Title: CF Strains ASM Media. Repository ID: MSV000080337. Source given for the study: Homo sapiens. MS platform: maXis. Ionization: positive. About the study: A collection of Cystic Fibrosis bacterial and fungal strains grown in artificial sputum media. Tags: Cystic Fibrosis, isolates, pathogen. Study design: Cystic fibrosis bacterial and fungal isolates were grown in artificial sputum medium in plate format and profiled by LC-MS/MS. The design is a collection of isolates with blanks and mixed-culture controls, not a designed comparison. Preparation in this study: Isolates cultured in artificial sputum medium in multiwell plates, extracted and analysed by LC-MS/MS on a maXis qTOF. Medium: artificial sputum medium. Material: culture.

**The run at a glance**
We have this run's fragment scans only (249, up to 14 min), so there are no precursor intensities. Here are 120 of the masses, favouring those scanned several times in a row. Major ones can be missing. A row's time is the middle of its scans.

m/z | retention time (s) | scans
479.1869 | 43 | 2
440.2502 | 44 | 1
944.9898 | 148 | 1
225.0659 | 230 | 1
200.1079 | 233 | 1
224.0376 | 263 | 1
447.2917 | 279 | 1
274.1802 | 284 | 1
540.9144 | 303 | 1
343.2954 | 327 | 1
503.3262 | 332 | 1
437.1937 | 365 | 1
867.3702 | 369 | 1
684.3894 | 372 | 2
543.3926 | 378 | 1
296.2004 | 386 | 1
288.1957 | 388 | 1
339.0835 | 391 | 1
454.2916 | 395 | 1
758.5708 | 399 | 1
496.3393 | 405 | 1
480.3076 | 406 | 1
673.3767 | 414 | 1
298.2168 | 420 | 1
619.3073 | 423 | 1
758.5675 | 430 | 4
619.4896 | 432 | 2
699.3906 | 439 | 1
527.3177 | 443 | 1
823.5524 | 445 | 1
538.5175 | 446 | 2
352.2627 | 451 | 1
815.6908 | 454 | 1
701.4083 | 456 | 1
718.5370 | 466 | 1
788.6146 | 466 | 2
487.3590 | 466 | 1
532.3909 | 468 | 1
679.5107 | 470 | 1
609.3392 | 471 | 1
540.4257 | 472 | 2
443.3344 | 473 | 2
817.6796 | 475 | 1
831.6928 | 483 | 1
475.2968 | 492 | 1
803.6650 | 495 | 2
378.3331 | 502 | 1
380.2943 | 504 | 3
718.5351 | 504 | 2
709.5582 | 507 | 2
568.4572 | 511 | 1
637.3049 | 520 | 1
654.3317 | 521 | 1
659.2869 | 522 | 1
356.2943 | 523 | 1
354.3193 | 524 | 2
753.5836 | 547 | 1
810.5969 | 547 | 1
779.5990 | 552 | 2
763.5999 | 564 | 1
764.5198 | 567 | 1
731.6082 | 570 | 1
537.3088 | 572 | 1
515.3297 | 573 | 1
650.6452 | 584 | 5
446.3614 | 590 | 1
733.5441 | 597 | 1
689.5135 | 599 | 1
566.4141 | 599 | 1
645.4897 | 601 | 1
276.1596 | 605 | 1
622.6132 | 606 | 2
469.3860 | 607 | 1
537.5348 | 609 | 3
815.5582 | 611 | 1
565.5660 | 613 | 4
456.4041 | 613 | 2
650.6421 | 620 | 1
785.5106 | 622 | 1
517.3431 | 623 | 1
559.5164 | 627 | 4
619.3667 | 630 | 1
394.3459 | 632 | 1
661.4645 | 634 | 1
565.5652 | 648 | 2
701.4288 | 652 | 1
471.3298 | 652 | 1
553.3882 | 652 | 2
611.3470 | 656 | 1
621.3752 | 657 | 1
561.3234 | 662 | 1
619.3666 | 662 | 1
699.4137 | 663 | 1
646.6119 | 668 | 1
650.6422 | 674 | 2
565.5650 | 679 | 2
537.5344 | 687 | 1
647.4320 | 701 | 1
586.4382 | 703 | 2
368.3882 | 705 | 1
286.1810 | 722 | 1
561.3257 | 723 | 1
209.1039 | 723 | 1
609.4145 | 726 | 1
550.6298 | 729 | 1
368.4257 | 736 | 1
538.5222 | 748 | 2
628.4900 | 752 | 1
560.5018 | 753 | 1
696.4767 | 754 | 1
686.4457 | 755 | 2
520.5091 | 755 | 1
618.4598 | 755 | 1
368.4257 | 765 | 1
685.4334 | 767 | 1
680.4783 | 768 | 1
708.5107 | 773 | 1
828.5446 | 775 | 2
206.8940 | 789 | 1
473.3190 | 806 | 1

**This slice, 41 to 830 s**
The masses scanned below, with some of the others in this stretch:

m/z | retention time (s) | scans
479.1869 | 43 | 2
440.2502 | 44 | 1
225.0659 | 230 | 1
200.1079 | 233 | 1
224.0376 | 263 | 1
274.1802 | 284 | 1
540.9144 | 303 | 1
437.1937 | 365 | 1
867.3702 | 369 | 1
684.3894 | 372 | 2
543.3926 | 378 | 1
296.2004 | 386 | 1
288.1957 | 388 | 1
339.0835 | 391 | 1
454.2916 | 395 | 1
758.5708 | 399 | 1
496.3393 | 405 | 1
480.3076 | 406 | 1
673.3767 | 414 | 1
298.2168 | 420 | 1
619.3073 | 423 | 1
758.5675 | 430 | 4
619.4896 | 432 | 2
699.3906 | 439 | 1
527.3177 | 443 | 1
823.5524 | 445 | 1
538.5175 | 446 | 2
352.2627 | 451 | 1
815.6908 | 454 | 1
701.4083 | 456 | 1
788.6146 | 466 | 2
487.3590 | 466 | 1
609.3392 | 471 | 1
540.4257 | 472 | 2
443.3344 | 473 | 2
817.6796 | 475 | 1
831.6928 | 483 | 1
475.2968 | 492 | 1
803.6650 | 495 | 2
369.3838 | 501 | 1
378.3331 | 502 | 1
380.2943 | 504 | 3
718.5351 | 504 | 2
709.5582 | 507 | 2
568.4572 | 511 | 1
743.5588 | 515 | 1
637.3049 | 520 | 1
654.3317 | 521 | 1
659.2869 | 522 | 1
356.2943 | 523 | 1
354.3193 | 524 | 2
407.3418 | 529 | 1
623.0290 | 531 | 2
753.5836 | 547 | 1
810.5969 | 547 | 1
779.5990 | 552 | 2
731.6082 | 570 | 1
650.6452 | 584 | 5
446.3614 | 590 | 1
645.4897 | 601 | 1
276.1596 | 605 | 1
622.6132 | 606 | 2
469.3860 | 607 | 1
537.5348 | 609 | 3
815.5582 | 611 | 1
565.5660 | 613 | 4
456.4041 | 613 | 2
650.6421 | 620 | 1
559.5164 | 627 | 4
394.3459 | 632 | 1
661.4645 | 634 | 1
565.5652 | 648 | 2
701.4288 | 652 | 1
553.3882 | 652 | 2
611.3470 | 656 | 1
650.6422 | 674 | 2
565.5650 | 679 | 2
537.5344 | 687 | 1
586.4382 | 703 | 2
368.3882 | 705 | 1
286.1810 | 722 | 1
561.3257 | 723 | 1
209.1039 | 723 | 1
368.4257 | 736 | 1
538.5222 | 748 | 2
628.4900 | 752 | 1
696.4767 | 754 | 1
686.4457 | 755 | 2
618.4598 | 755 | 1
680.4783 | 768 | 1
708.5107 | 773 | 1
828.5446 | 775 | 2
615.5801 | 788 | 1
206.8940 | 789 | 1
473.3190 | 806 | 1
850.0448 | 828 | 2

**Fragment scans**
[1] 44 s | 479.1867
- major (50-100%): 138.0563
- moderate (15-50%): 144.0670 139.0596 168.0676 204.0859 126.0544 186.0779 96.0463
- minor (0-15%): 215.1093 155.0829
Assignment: Tentative composition C19H31N2O12+. (p = 0.89).
Peak assignments: 126.0544 = C6H8NO2+ | 138.0563 = C7H8NO2+ | 155.0829 = C7H11N2O2+ | 204.0859 = C8H14NO5+

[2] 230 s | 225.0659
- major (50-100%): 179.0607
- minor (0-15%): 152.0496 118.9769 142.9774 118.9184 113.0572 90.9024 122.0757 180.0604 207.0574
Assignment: Tentatively phenazine-1-carboxylic acid, O=C(O)c1cccc2nc3ccccc3nc12 (C13H8N2O2, [M+H]+). (p = 0.52). Likely class: Diazanaphthalenes. A better scan would help confirm this.
Peak assignments: 152.0496 = C11H6N+ (C2H3NO2 lost) | 179.0607 = C12H7N2+ (CH2O2 lost)
Chance of each structure for C13H8N2O2 [M+H]+: phenazine-1-carboxylic acid, O=C(O)c1cccc2nc3ccccc3nc12: 0.52 | something else: 0.48

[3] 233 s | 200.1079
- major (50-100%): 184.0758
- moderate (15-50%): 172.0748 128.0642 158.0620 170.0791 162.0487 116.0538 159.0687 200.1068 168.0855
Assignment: Neutral losses: C3H6 to 158.0620. Ranked ion formulas (unconfirmed): C13H14NO+, score 0.34.

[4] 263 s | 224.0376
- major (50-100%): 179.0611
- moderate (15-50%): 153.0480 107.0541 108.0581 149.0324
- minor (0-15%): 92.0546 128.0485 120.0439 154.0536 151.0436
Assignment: Tentative composition C10H10NO3S+. The call may need more than this one scan. Some main peaks are unassigned, so the spectrum may be mixed.

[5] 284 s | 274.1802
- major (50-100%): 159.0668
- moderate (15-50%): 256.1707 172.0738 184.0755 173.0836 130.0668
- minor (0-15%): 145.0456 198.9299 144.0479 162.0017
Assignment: Likely formula C17H23NO2 ([M+H]+, ion C17H24NO2+). Some main peaks are unassigned, so the spectrum may be mixed.

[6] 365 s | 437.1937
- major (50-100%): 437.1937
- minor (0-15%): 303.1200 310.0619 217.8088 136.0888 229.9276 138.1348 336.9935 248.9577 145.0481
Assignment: Tentative composition C24H30NaO6+. A better scan would help confirm this.

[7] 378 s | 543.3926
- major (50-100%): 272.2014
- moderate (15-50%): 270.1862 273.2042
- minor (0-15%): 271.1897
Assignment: Tentative composition C36H51N2O2+. (p = 0.76).
Peak assignments: 270.1862 = C18H24NO+ | 272.2014 = C18H26NO+

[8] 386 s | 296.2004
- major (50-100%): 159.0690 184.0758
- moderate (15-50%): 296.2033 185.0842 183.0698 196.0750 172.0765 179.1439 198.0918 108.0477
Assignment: Ranked ion formulas (unconfirmed): C20H26NO+, score 0.82. If right, neutral C20H25NO, [M+H]+. If C20H26NO+: assigned ions: 198.0918 C13H12NO+, 196.0750 C13H10NO+, 184.0758 C12H10NO+, 179.1439 C12H19O+, 172.0765 C11H10NO+.

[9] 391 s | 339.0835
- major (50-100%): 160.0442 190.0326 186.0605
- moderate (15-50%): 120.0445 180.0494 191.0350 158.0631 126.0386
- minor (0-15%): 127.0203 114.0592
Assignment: Composition C15H19N2O3S2+; not identified further. (p = 0.96). Likely class: Carboxylic acids and derivatives.
Peak assignments: 120.0445 = C7H6NO+ | 126.0386 = C6H8NS+ | 127.0203 = C6H7OS+ | 158.0631 = C7H12NOS+ (C8H7NO2S lost) | 180.0494 = C9H10NOS+ (C6H9NO2S lost) | 190.0326 = C10H8NOS+ (C5H11NO2S lost)

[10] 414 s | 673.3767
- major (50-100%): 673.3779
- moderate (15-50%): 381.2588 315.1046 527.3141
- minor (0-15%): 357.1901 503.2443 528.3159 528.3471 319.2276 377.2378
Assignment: Likely formula C32H58O13 ([M+Na]+, ion C32H58NaO13+). (p = 0.78).
Peak assignments: 315.1046 = C12H20NaO8+ | 319.2276 = C20H31O3+ | 381.2588 = C20H38NaO5+ | 503.2443 = C22H40NaO11+ (C10H18O2 lost) | 673.3779 = precursor
Chance of each structure for C32H58O13 [M+Na]+: Rha-Rha-C10-C10, CCCCCCCC(CC(=O)O)OC(=O)CC(CCCCCCC)OC1OC(C)C(O)C(O)C1OC1OC(C)C(O)C(O)C1O: 0.38 | CCCCCC(C)C(CC(=O)O)OC(=O)CC(OC1OC(C)C(O)C(O)C1OC1OC(C)C(O)C(O)C1O)C(C)CCCCC: 0.08 | CCCCCCCC(CC(=O)O)OC(=O)CC(CCCCCCC)OC1OC(C)C(O)C(OC2OC(C)C(O)C(O)C2O)C1O: 0.08 | CC1OC(OC2C(OCCCCCCCCCC(=O)OCCCCCCCCCC(=O)O)OC(C)C(O)C2O)C(O)C(O)C1O: 0.05 | something else: 0.41

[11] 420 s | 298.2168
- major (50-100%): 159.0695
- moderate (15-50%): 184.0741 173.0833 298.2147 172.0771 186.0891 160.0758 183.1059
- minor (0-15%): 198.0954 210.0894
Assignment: No annotation.

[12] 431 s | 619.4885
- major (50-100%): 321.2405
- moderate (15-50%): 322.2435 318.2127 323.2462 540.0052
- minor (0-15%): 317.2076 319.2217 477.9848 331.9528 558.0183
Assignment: Composition C36H68NaO6+; not identified further. A better scan would help confirm this. (p = 0.90).
Peak assignments: 317.2076 = C18H30NaO3+ | 319.2217 = C18H32NaO3+

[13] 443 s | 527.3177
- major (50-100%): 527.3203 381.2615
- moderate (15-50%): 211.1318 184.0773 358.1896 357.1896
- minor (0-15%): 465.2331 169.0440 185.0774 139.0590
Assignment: Neutral losses: C6H10O4 to 381.2615.

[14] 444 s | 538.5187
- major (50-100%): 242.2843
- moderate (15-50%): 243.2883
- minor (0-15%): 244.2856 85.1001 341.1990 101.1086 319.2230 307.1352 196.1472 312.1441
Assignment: Tentative composition C34H68NO3+. (p = 0.88).
Peak assignments: 85.1001 = C6H13+ | 242.2843 = C16H36N+

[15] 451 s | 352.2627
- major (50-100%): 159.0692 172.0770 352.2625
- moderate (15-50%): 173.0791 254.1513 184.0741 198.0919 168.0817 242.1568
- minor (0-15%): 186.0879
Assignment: Tentative composition C24H34NO+. (p = 0.58).
Peak assignments: 168.0817 = C12H10N+ (C12H24O lost) | 172.0770 = C11H10NO+ (C13H24 lost) | 198.0919 = C13H12NO+ (C11H22 lost) | 352.2625 = precursor
Chance of each structure for C24H33NO [M+H]+: 2-pentadeca-6,9-dienyl-1H-quinolin-4-one, CCCCCC=CCC=CCCCCCc1cc(=O)c2ccccc2[nH]1: 0.38 | 1-methyl-2-[(1E,3E)-tetradeca-1,3-dienyl]quinolin-4-one, CCCCCCCCCCC=CC=Cc1cc(=O)c2ccccc2n1C: 0.06 | 2-[(E)-dodec-1-enyl]-1-prop-2-enylquinolin-4-one, C=CCn1c(C=CCCCCCCCCCC)cc(=O)c2ccccc21: 0.05 | something else: 0.51

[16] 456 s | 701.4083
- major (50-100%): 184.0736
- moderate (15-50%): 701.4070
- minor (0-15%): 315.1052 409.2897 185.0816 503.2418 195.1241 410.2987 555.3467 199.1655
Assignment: Unassigned.

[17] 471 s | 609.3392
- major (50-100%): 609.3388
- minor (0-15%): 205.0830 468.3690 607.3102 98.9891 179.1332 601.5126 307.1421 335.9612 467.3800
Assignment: Tentative composition C34H50NaO8+. Another ion of the same compound would help confirm this.

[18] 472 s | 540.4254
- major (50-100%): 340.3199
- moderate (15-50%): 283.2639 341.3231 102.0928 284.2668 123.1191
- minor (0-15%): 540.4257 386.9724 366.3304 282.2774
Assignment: Tentative composition C31H58NO6+. A better scan would help confirm this. (p = 0.86).
Peak assignments: 282.2774 = C18H36NO+ | 283.2639 = C18H35O2+ | 340.3199 = C21H42NO2+ | 540.4257 = precursor

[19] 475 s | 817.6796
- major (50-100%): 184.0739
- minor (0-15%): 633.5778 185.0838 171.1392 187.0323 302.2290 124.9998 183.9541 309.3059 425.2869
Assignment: Tentative composition C46H94N2O7P+. (p = 0.78).
Peak assignments: 124.9998 = C2H6O4P+ | 171.1392 = C10H19O2+ | 184.0739 = C5H15NO4P+

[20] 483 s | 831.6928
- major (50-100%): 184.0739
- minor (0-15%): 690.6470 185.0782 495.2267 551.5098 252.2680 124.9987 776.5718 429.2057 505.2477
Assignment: Likely formula C47H92NO7P ([M+NH4]+, ion C47H96N2O7P+). (p = 0.75).
Peak assignments: 184.0739 = C5H15NO4P+ | 252.2680 = C17H34N+ | 690.6470 = C41H89NO4P+ (C6H7NO3 lost)

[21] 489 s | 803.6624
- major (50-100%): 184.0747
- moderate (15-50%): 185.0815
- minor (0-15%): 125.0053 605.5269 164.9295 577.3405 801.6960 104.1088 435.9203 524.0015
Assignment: Tentative composition C45H92N2O7P+. (p = 0.75).
Peak assignments: 185.0815 = C9H13O4+ | 605.5269 = C35H74O5P+ (C10H18N2O2 lost)

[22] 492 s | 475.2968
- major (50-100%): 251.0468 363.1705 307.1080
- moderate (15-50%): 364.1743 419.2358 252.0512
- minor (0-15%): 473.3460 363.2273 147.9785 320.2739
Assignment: Tentative composition C28H44O4P+. (p = 0.84). Likely class: Organic phosphoric acids and derivatives.
Peak assignments: 251.0468 = C12H12O4P+ | 307.1080 = C16H20O4P+ (C12H24 lost) | 363.1705 = C20H28O4P+ (C8H16 lost) | 419.2358 = C24H36O4P+ (C4H8 lost)
Chance of each structure for C28H43O4P [M+H]+: CC(C)(C)CC(C)(C)c1ccc(OP(=O)(O)Oc2ccc(C(C)(C)CC(C)(C)C)cc2)cc1: 0.19 | bis(4-tert-butylphenyl) 2-ethylhexyl phosphate, CCCCC(CC)COP(=O)(Oc1ccc(C(C)(C)C)cc1)Oc1ccc(C(C)(C)C)cc1: 0.14 | bis(2,4-ditert-butylphenyl) hydrogen phosphate, CC(C)(C)c1ccc(OP(=O)(O)Oc2ccc(C(C)(C)C)cc2C(C)(C)C)c(C(C)(C)C)c1: 0.07 | bis(4-octylphenyl) hydrogen phosphate, CCCCCCCCc1ccc(OP(=O)(O)Oc2ccc(CCCCCCCC)cc2)cc1: 0.03 | something else: 0.57

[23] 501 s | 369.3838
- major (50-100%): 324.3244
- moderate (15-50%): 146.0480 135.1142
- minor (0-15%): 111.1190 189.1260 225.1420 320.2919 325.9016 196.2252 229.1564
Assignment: Likely formula C23H48N2O ([M+H]+, ion C23H49N2O+).

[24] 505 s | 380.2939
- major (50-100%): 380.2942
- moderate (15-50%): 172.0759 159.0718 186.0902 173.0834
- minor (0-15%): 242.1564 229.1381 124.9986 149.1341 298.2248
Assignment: Tentative composition C26H38NO+. A better scan would help confirm this.

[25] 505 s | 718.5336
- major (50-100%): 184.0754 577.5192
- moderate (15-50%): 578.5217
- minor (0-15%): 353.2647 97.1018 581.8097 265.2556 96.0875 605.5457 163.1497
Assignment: Tentative composition C39H77NO8P+. (p = 0.84). Likely class: Glycerophospholipids.
Peak assignments: 97.1018 = C7H13+ | 184.0754 = C12H10NO+ | 577.5192 = C37H69O4+ (C2H8NO4P lost)

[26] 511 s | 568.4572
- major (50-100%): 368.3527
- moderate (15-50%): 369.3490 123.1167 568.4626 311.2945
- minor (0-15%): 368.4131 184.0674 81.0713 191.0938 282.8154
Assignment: Tentative composition C33H62NO6+.

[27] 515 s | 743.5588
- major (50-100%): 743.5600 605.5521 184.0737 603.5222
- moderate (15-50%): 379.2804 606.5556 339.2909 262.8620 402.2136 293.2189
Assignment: No confident match or formula.

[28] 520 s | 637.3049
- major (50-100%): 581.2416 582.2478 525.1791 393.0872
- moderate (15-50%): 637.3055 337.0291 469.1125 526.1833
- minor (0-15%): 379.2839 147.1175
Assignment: Tentative composition C33H51O8P2+. (p = 0.58).
Peak assignments: 147.1175 = C11H15+ | 379.2839 = C23H39O4+ | 393.0872 = C15H23O8P2+ | 525.1791 = C25H35O8P2+ (C8H16 lost) | 581.2416 = C29H43O8P2+ (C4H8 lost) | 637.3055 = precursor
Chance of each structure for C33H50O8P2 [M+H]+: CC(C)(C)c1ccc(OP2(=O)OCC3(CO2)COP(=O)(Oc2ccc(C(C)(C)C)cc2C(C)(C)C)OC3)c(C(C)(C)C)c1: 0.47 | something else: 0.53

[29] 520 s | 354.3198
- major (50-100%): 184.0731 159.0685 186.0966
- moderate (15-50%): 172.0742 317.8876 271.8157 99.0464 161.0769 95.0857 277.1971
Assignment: Small ions: 95.0857 C7H11+.

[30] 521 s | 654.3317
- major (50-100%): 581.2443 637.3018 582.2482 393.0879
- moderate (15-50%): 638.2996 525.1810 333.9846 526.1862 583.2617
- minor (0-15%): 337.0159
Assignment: Tentative composition C33H54NO8P2+. The call may need more than this one scan. (p = 0.66).
Peak assignments: 393.0879 = C15H23O8P2+ | 525.1810 = C25H35O8P2+ (C8H19N lost) | 581.2443 = C29H43O8P2+ (C4H11N lost) | 637.3018 = C33H51O8P2+ (NH3 lost) | 638.2996 = C32H50NO8P2+ (CH4 lost)

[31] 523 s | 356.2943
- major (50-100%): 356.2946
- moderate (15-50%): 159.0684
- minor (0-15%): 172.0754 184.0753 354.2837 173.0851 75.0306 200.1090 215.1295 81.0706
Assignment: Tentative composition C24H38NO+.

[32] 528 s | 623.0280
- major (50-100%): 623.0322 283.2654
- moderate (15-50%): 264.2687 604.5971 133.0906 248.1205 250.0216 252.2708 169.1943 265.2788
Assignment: Small ions: 169.1943 C12H25+.

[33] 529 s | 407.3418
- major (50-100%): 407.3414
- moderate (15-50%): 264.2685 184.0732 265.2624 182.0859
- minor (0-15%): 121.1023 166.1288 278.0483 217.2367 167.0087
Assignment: Small ions: 121.1023 C9H13+.

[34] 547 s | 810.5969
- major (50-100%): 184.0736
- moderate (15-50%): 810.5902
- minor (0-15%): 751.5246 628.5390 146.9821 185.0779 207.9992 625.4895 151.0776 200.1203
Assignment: Likely the lipid PC 38:4 (C46H84NO8P, [M+H]+). (p = 0.75).
Peak assignments: 184.0736 = C5H15NO4P+ | 207.9992 = C5H7NO6P+ | 628.5390 = C37H75NO4P+ (C9H10O4 lost) | 751.5246 = C43H76O8P+ (C3H9N lost)

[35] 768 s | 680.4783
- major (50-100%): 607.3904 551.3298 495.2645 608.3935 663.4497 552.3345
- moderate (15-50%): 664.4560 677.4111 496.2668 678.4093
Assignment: [M+NH4]+ of C42H63O4P, probably Tris(2,4-di-tert-butylphenyl)phosphate, CC(C)(C)c1ccc(OP(=O)(Oc2ccc(C(C)(C)C)cc2C(C)(C)C)Oc2ccc(C(C)(C)C)cc2C(C)(C)C)c(C(C)(C)C)c1. (p = 0.76). Likely class: Organic phosphoric acids and derivatives.
Peak assignments: 495.2645 = C30H40O4P+ (C12H27N lost) | 551.3298 = C34H48O4P+ (C8H19N lost) | 607.3904 = C38H56O4P+ (C4H11N lost) | 663.4497 = C42H64O4P+ (NH3 lost)
Chance of each structure for C42H63O4P [M+NH4]+: Tris(2,4-di-tert-butylphenyl)phosphate, CC(C)(C)c1ccc(OP(=O)(Oc2ccc(C(C)(C)C)cc2C(C)(C)C)Oc2ccc(C(C)(C)C)cc2C(C)(C)C)c(C(C)(C)C)c1: 0.76 | something else: 0.24

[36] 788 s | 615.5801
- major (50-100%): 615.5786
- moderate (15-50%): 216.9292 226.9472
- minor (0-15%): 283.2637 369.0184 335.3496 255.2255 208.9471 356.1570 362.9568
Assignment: Tentative composition C38H76N2NaO2+. Another ion of the same compound would help confirm this.

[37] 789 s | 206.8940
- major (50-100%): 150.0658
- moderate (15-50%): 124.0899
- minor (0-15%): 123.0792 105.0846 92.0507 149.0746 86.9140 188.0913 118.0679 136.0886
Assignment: Unassigned.

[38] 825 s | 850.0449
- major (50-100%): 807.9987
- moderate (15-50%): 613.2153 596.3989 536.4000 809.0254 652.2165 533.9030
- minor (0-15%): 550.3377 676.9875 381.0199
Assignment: Neutral losses: C3H6 to 807.9987.

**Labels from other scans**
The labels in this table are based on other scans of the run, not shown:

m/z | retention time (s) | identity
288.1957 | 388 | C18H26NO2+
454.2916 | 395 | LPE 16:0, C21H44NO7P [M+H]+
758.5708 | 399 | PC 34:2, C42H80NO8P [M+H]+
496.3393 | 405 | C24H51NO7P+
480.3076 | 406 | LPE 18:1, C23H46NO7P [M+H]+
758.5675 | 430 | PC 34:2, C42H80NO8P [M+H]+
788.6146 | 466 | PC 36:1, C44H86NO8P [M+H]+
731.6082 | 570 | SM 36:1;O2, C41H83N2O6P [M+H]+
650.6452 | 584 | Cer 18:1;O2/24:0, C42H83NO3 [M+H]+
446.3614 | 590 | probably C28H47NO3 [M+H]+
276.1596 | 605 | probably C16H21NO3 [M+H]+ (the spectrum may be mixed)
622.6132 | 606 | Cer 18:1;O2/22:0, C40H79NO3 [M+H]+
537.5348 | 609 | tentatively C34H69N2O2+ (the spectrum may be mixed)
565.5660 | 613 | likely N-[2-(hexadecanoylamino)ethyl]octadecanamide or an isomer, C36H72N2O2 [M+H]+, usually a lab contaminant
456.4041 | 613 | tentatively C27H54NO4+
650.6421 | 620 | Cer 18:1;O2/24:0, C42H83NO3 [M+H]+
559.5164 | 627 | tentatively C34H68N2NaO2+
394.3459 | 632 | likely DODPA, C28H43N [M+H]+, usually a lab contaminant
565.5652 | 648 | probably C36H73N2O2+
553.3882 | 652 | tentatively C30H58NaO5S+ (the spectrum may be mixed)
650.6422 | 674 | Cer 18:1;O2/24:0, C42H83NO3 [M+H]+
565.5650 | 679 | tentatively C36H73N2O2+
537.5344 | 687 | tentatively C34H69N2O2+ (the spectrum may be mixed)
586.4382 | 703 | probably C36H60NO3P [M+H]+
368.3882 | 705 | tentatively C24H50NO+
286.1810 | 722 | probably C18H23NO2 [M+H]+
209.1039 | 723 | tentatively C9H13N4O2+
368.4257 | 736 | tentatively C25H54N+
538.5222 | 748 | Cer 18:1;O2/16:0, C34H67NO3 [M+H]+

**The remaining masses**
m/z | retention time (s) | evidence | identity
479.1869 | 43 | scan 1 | tentatively C19H31N2O12+
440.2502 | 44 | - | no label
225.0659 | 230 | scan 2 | tentatively phenazine-1-carboxylic acid, C13H8N2O2 [M+H]+
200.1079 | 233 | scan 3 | no label
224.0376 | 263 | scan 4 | tentatively C10H10NO3S+ (the spectrum may be mixed)
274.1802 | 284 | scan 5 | probably C17H23NO2 [M+H]+ (the spectrum may be mixed)
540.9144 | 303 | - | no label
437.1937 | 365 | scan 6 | tentatively C24H30NaO6+
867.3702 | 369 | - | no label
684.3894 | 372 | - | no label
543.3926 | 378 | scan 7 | tentatively C36H51N2O2+
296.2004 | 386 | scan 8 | no label
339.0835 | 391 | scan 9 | C15H19N2O3S2+
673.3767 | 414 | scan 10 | probably C32H58O13 [M+Na]+
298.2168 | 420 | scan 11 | no label
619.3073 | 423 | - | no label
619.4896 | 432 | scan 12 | probably C36H68NaO6+
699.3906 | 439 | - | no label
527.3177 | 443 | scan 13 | no label
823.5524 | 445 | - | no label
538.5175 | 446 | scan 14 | tentatively C34H68NO3+
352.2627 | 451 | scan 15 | tentatively C24H34NO+
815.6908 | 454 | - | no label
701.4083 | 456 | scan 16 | no label
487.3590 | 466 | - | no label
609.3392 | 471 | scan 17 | tentatively C34H50NaO8+
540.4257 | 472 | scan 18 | tentatively C31H58NO6+
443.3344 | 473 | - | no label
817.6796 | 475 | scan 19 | tentatively C46H94N2O7P+
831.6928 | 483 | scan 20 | probably C47H92NO7P [M+NH4]+
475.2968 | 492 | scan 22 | tentatively C28H44O4P+
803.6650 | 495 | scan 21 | tentatively C45H92N2O7P+
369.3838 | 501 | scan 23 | probably C23H48N2O [M+H]+
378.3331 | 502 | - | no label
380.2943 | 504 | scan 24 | tentatively C26H38NO+
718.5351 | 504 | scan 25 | tentatively C39H77NO8P+
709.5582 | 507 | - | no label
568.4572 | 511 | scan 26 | tentatively C33H62NO6+
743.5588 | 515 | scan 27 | no label
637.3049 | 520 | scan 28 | tentatively C33H51O8P2+
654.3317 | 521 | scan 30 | tentatively C33H54NO8P2+
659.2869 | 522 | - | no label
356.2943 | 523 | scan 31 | tentatively C24H38NO+
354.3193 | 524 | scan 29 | no label
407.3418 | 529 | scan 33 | no label
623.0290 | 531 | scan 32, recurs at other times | no label (perhaps background, or a peak's tail)
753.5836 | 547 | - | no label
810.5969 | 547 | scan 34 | likely PC 38:4, C46H84NO8P [M+H]+
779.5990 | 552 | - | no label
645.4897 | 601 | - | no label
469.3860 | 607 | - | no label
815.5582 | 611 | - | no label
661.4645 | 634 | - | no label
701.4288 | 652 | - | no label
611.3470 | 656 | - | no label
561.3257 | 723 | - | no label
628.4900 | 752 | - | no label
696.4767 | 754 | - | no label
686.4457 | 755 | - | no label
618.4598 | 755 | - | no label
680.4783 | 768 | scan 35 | likely Tris(2,4-di-tert-butylphenyl)phosphate, C42H63O4P [M+NH4]+, usually a lab contaminant
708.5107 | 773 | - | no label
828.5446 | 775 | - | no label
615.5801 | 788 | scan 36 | tentatively C38H76N2NaO2+
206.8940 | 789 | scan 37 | no label
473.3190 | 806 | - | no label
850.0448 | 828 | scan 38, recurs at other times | no label (perhaps background, or a peak's tail)